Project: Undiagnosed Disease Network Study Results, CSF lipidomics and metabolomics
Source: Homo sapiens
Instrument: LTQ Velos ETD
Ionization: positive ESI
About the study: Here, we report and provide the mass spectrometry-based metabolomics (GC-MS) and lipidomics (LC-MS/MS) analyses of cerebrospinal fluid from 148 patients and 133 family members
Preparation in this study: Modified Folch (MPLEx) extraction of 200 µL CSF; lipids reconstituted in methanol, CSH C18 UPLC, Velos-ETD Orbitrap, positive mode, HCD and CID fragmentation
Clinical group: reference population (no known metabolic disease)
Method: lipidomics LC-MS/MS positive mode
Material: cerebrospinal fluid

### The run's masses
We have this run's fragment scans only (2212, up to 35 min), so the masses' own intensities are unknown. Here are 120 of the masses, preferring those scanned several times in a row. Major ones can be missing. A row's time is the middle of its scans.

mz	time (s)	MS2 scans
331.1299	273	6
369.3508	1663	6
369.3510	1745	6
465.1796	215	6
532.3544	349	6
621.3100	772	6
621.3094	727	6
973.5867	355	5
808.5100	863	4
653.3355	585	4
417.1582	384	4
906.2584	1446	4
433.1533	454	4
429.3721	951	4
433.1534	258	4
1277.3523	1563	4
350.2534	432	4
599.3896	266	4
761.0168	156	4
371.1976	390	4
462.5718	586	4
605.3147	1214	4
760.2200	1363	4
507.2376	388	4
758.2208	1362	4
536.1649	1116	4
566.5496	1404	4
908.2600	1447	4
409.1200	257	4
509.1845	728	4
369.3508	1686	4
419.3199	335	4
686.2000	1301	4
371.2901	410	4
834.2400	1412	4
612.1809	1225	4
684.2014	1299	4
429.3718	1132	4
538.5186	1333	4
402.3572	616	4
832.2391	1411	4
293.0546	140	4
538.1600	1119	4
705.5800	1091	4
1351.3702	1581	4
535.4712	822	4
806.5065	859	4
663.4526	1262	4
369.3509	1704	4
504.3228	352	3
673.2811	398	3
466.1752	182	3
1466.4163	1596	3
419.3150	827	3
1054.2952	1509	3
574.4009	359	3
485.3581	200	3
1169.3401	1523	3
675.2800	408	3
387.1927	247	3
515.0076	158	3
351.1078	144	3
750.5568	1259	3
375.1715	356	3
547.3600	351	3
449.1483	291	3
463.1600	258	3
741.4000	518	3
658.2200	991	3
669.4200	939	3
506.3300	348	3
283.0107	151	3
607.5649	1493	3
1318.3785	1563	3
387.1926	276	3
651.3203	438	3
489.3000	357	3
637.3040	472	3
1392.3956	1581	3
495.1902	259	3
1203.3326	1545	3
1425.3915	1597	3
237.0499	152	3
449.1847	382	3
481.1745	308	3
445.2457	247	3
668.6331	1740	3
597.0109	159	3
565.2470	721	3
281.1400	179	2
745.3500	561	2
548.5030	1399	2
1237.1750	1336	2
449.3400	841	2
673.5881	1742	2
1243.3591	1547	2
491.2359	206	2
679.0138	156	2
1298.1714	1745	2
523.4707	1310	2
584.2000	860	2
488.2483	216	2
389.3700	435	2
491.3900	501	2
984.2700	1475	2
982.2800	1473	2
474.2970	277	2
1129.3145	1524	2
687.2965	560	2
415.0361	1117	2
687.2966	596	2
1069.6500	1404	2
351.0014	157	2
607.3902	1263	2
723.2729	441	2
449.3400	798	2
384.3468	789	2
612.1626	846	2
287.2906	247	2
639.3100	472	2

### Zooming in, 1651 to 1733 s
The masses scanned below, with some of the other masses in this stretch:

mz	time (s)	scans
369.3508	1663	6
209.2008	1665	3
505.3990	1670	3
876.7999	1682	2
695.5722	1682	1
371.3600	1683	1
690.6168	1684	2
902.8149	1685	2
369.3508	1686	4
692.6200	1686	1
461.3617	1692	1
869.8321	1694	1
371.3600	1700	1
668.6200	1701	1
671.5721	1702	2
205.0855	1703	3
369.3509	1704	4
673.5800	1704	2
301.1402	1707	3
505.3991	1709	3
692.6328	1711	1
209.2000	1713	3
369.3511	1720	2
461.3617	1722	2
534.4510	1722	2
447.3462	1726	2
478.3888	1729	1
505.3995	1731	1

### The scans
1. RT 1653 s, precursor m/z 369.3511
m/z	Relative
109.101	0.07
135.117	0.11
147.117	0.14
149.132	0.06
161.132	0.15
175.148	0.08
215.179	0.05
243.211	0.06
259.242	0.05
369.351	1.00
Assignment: Composition C27H45+; not identified further. Class: Steroids and steroid derivatives.
Peaks: m/z 369.351 C27H45+ (precursor); m/z 259.242 C19H31+; m/z 243.211 C18H27+; m/z 215.179 C16H23+; m/z 175.148 C13H19+; m/z 161.132 C12H17+; m/z 149.132 C11H17+; m/z 147.117 C11H15+; m/z 135.117 C10H15+; m/z 109.101 C8H13+

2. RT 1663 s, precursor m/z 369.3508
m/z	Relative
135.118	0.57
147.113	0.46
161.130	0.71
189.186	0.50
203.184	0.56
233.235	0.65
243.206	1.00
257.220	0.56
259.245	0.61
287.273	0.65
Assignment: Best ion formula, uncertain: C27H45+. A better scan would help confirm this. Much of the strong signal is not assigned to this ion.

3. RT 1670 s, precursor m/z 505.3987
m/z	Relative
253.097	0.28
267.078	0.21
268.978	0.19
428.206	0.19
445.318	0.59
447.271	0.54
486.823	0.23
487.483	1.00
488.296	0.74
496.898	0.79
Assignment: Best ion formula, uncertain: C30H53N2O4+. A better scan would help confirm this.

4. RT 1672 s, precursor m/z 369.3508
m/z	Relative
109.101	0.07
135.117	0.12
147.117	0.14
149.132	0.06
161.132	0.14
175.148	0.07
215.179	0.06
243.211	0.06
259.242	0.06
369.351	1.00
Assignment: Composition C27H45+; not identified further. Class: Steroids and steroid derivatives.
Peaks: m/z 369.351 C27H45+ (precursor); m/z 259.242 C19H31+; m/z 243.211 C18H27+; m/z 215.179 C16H23+; m/z 175.148 C13H19+; m/z 161.132 C12H17+; m/z 149.132 C11H17+; m/z 147.117 C11H15+; m/z 135.117 C10H15+; m/z 109.101 C8H13+

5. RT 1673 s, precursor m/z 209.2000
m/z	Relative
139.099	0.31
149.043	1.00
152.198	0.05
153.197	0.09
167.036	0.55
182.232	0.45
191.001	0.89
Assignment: Best ion formula, uncertain: C13H25N2+. A better scan would help confirm this. Much of the strong signal is not assigned to this ion.

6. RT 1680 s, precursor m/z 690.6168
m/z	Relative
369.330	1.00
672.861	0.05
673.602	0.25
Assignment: Best ion formula, uncertain: C47H80NO2+. A better scan would help confirm this. Much of the strong signal is not assigned to this ion.

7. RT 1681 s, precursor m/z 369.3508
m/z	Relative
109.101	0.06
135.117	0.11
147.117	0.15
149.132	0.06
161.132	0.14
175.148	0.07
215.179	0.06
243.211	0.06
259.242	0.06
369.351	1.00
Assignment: Composition C27H45+; not identified further. Class: Steroids and steroid derivatives.
Peaks: m/z 369.351 C27H45+ (precursor); m/z 259.242 C19H31+; m/z 243.211 C18H27+; m/z 215.179 C16H23+; m/z 175.148 C13H19+; m/z 161.132 C12H17+; m/z 149.132 C11H17+; m/z 147.117 C11H15+; m/z 135.117 C10H15+; m/z 109.101 C8H13+

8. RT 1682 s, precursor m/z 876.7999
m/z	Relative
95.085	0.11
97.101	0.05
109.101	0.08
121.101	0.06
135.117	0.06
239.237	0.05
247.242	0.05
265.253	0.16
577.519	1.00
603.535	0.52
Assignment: [M+NH4]+ of TG 52:2, C55H102O6 (rule-based lipid annotation).
Peaks: m/z 603.535 C39H71O4+; m/z 577.519 C37H69O4+; m/z 265.253 C18H33O+; m/z 247.242 C18H31+; m/z 239.237 C16H31O+; m/z 135.117 C10H15+; m/z 121.101 C9H13+; m/z 109.101 C8H13+; m/z 97.101 C7H13+; m/z 95.085 C7H11+

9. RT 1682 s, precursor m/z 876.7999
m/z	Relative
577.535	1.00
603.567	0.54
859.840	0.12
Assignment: Best ion formula, uncertain: C55H106NO6+. A better scan would help confirm this.

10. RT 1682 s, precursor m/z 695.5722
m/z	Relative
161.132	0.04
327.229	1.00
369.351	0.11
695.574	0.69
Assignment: Probably CE 20:4, C47H76O2, as [M+Na]+.
Peaks: m/z 695.574 C47H76NaO2+ (precursor); m/z 161.132 C12H17+

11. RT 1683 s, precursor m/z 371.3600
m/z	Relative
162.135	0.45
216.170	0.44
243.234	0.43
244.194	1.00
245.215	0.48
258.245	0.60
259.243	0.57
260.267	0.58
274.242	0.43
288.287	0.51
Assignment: No confident formula. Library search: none.

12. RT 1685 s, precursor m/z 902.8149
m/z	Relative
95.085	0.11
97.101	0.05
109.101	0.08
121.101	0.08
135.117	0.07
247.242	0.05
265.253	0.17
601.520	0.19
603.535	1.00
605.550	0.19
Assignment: Lipid: TG 54:3 (C57H104O6, [M+NH4]+).
Peaks: m/z 605.550 C39H73O4+; m/z 603.535 C39H71O4+; m/z 601.520 C39H69O4+; m/z 265.253 C18H33O+; m/z 247.242 C18H31+; m/z 135.117 C10H15+; m/z 121.101 C9H13+; m/z 109.101 C8H13+; m/z 97.101 C7H13+; m/z 95.085 C7H11+

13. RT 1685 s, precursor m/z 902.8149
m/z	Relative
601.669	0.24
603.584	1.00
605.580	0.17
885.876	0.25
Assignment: Best ion formula, uncertain: C57H108NO6+.

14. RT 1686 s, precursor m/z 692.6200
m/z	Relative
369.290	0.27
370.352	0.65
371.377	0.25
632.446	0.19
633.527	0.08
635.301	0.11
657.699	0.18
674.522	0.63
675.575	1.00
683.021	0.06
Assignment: Best ion formula, uncertain: C43H82NO5+.

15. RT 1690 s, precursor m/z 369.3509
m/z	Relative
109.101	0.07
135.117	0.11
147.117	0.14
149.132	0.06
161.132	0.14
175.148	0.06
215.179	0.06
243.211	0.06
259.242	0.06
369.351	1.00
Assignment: Composition C27H45+; not identified further.
Peaks: m/z 369.351 C27H45+ (precursor); m/z 259.242 C19H31+; m/z 243.211 C18H27+; m/z 215.179 C16H23+; m/z 175.148 C13H19+; m/z 161.132 C12H17+; m/z 149.132 C11H17+; m/z 147.117 C11H15+; m/z 135.117 C10H15+; m/z 109.101 C8H13+

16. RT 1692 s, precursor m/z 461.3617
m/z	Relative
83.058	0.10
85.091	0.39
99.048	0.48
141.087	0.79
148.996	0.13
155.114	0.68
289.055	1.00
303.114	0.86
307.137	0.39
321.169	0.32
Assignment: Best ion formula, uncertain: C29H49O4+. This ion alone may not settle the call. Much of the strong signal is not assigned to this ion.

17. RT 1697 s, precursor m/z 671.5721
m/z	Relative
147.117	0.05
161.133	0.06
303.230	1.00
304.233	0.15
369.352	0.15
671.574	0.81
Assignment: A weak lead: CE 18:2, C45H76O2, [M+Na]+.
Peaks: m/z 671.574 C45H76NaO2+ (precursor); m/z 161.133 C12H17+; m/z 147.117 C11H15+

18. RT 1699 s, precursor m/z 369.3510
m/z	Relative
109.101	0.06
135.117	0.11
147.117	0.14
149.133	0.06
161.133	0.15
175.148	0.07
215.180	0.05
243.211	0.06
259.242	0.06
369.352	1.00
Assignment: Composition C27H45+; not identified further.
Peaks: m/z 369.352 C27H45+ (precursor); m/z 259.242 C19H31+; m/z 243.211 C18H27+; m/z 215.180 C16H23+; m/z 175.148 C13H19+; m/z 161.133 C12H17+; m/z 149.133 C11H17+; m/z 147.117 C11H15+; m/z 135.117 C10H15+; m/z 109.101 C8H13+

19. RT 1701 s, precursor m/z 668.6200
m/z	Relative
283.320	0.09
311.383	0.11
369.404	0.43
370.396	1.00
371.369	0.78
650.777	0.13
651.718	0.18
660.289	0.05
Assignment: Best ion formula, uncertain: C41H82NO5+. A better scan would help confirm this. Much of the strong signal is not assigned to this ion.

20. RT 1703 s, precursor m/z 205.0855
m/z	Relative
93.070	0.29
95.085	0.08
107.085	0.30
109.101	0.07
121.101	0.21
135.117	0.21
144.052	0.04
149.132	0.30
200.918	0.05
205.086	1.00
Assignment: Composition C12H13O3+; not identified further.
Peaks: m/z 205.086 C12H13O3+ (precursor); m/z 121.101 C9H13+ (loss of C3O3); m/z 107.085 C8H11+ (loss of C4H2O3); m/z 93.070 C7H9+

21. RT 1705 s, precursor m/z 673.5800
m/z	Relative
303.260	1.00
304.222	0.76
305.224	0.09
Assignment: Composition C45H76NaO2+; not identified further. What was isolated is the M+2 isotope of that ion.

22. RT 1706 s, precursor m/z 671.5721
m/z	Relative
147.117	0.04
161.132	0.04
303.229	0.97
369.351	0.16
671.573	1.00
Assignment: C45H76O2, [M+Na]+: CE 18:2 or an isomer (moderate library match).
Peaks: m/z 671.573 C45H76NaO2+ (precursor); m/z 161.132 C12H17+

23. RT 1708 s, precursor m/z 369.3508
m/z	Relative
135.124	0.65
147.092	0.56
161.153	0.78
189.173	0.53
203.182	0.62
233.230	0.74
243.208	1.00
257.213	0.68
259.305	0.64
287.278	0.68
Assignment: Best ion formula, uncertain: C27H45+. A better scan would help confirm this. Much of the strong signal is not assigned to this ion.

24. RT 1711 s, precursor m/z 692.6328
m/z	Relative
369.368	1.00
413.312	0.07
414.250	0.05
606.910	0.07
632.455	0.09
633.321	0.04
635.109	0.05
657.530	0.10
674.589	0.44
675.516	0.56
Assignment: Best ion formula, uncertain: C47H82NO2+. A better scan would help confirm this. Much of the strong signal is not assigned to this ion.

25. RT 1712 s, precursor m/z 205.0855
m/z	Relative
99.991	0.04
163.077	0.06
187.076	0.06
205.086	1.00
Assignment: Ion C12H13O3+, likely [M+H]+ of C12H12O3; structure open.
Possible structures for C12H12O3 [M+H]+ (probability): 3-[(4-hydroxyphenyl)methylidene]pentane-2,4-dione, CC(=O)C(=Cc1ccc(O)cc1)C(C)=O 10%; 3-[(2-hydroxyphenyl)methylidene]pentane-2,4-dione, CC(=O)C(=Cc1ccccc1O)C(C)=O 3%; 1-(4-methoxy-2-methyl-1-benzofuran-3-yl)ethanone, COc1cccc2oc(C)c(C(C)=O)c12 3%; not listed 84%
Peaks: m/z 205.086 C12H13O3+ (precursor); m/z 187.076 C12H11O2+ (loss of H2O); m/z 163.077 C10H11O2+ (loss of C2H2O)

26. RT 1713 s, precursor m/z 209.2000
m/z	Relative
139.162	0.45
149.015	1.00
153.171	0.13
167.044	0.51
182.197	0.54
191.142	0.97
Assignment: Composition C13H25N2+; not identified further. A better scan would help confirm this. Much of the strong signal is not assigned to this ion.

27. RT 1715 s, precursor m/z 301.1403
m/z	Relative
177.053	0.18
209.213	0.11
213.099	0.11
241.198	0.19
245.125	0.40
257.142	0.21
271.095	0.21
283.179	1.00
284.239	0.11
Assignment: Best ion formula, uncertain: C16H22NaO4+. A better scan would help confirm this.

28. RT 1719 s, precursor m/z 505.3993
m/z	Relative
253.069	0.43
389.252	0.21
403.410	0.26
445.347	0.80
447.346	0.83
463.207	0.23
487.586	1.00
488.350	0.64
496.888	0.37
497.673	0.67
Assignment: Best ion formula, uncertain: C30H53N2O4+. A better scan would help confirm this.

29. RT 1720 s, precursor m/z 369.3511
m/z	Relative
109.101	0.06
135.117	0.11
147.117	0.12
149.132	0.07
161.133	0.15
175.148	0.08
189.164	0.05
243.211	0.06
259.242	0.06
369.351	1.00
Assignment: Composition C27H45+; not identified further.
Peaks: m/z 369.351 C27H45+ (precursor); m/z 259.242 C19H31+; m/z 243.211 C18H27+; m/z 189.164 C14H21+; m/z 175.148 C13H19+; m/z 161.133 C12H17+; m/z 149.132 C11H17+; m/z 147.117 C11H15+; m/z 135.117 C10H15+; m/z 109.101 C8H13+

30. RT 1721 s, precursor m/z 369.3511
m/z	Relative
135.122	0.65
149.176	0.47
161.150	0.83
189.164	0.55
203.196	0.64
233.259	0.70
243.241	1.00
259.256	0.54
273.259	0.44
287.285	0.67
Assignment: Best ion formula, uncertain: C27H45+. A better scan would help confirm this. Much of the strong signal is not assigned to this ion.

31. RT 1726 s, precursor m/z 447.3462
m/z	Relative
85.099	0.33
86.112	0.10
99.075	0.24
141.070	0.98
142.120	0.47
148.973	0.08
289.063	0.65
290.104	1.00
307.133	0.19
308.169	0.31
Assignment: Best ion formula, uncertain: C28H47O4+. A better scan would help confirm this. Much of the strong signal is not assigned to this ion.

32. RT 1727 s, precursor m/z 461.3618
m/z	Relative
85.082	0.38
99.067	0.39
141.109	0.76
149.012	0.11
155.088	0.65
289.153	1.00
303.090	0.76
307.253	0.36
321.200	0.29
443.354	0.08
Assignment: Best ion formula, uncertain: C29H49O4+. This ion alone may not settle the call. Much of the strong signal is not assigned to this ion.

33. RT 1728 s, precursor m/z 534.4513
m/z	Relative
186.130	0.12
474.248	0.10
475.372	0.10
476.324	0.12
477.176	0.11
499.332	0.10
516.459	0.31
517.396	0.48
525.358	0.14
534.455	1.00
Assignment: Best ion formula, uncertain: C33H60NO4+. A better scan would help confirm this.

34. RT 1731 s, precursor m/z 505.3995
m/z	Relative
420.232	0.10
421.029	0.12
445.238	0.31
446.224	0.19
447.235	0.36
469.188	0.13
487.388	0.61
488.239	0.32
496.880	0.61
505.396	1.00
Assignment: Best ion formula, uncertain: C30H53N2O4+. A better scan would help confirm this.

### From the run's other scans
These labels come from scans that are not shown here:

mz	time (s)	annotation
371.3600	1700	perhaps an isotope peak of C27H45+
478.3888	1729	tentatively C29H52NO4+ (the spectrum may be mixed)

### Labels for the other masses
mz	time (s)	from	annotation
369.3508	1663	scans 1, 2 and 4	C27H45+
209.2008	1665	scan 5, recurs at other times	tentatively C13H25N2+ (the spectrum may be mixed) (perhaps background, or a peak's tail)
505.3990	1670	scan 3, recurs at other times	tentatively C30H53N2O4+ (perhaps background, or a peak's tail)
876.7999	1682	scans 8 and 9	TG 52:2, C55H102O6 [M+NH4]+
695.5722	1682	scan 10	likely CE 20:4, C47H76O2 [M+Na]+
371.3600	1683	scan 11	no label
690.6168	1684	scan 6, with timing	probably [M+NH4]+ of the molecule that gives 695.5722 (likely CE 20:4)
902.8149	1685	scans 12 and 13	TG 54:3, C57H104O6 [M+NH4]+
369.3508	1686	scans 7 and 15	C27H45+
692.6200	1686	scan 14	tentatively C43H82NO5+
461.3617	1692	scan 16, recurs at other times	tentatively C29H49O4+ (the spectrum may be mixed) (perhaps background, or a peak's tail)
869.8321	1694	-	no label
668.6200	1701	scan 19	tentatively C41H82NO5+ (the spectrum may be mixed)
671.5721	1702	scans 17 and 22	tentatively CE 18:2, C45H76O2 [M+Na]+
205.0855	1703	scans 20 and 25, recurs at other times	probably C12H12O3 [M+H]+ (perhaps background, or a peak's tail)
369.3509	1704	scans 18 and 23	C27H45+
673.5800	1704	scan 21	perhaps an isotope peak of C45H76NaO2+
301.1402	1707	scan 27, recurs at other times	tentatively C16H22NaO4+ (perhaps background, or a peak's tail)
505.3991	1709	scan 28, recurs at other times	tentatively C30H53N2O4+ (perhaps background, or a peak's tail)
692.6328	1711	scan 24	tentatively C47H82NO2+ (the spectrum may be mixed)
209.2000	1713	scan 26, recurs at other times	probably C13H25N2+ (the spectrum may be mixed) (perhaps background, or a peak's tail)
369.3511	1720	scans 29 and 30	C27H45+
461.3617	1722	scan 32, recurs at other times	tentatively C29H49O4+ (the spectrum may be mixed) (perhaps background, or a peak's tail)
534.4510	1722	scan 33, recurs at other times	tentatively C33H60NO4+ (perhaps background, or a peak's tail)
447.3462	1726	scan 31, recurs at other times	tentatively C28H47O4+ (the spectrum may be mixed) (perhaps background, or a peak's tail)
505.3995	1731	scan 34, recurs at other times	tentatively C30H53N2O4+ (perhaps background, or a peak's tail)

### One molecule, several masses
- At 1682 s, 2 masses probably come from one molecule, likely CE 20:4 (C47H76O2): 695.5722 [M+Na]+ and 690.6168 [M+NH4]+.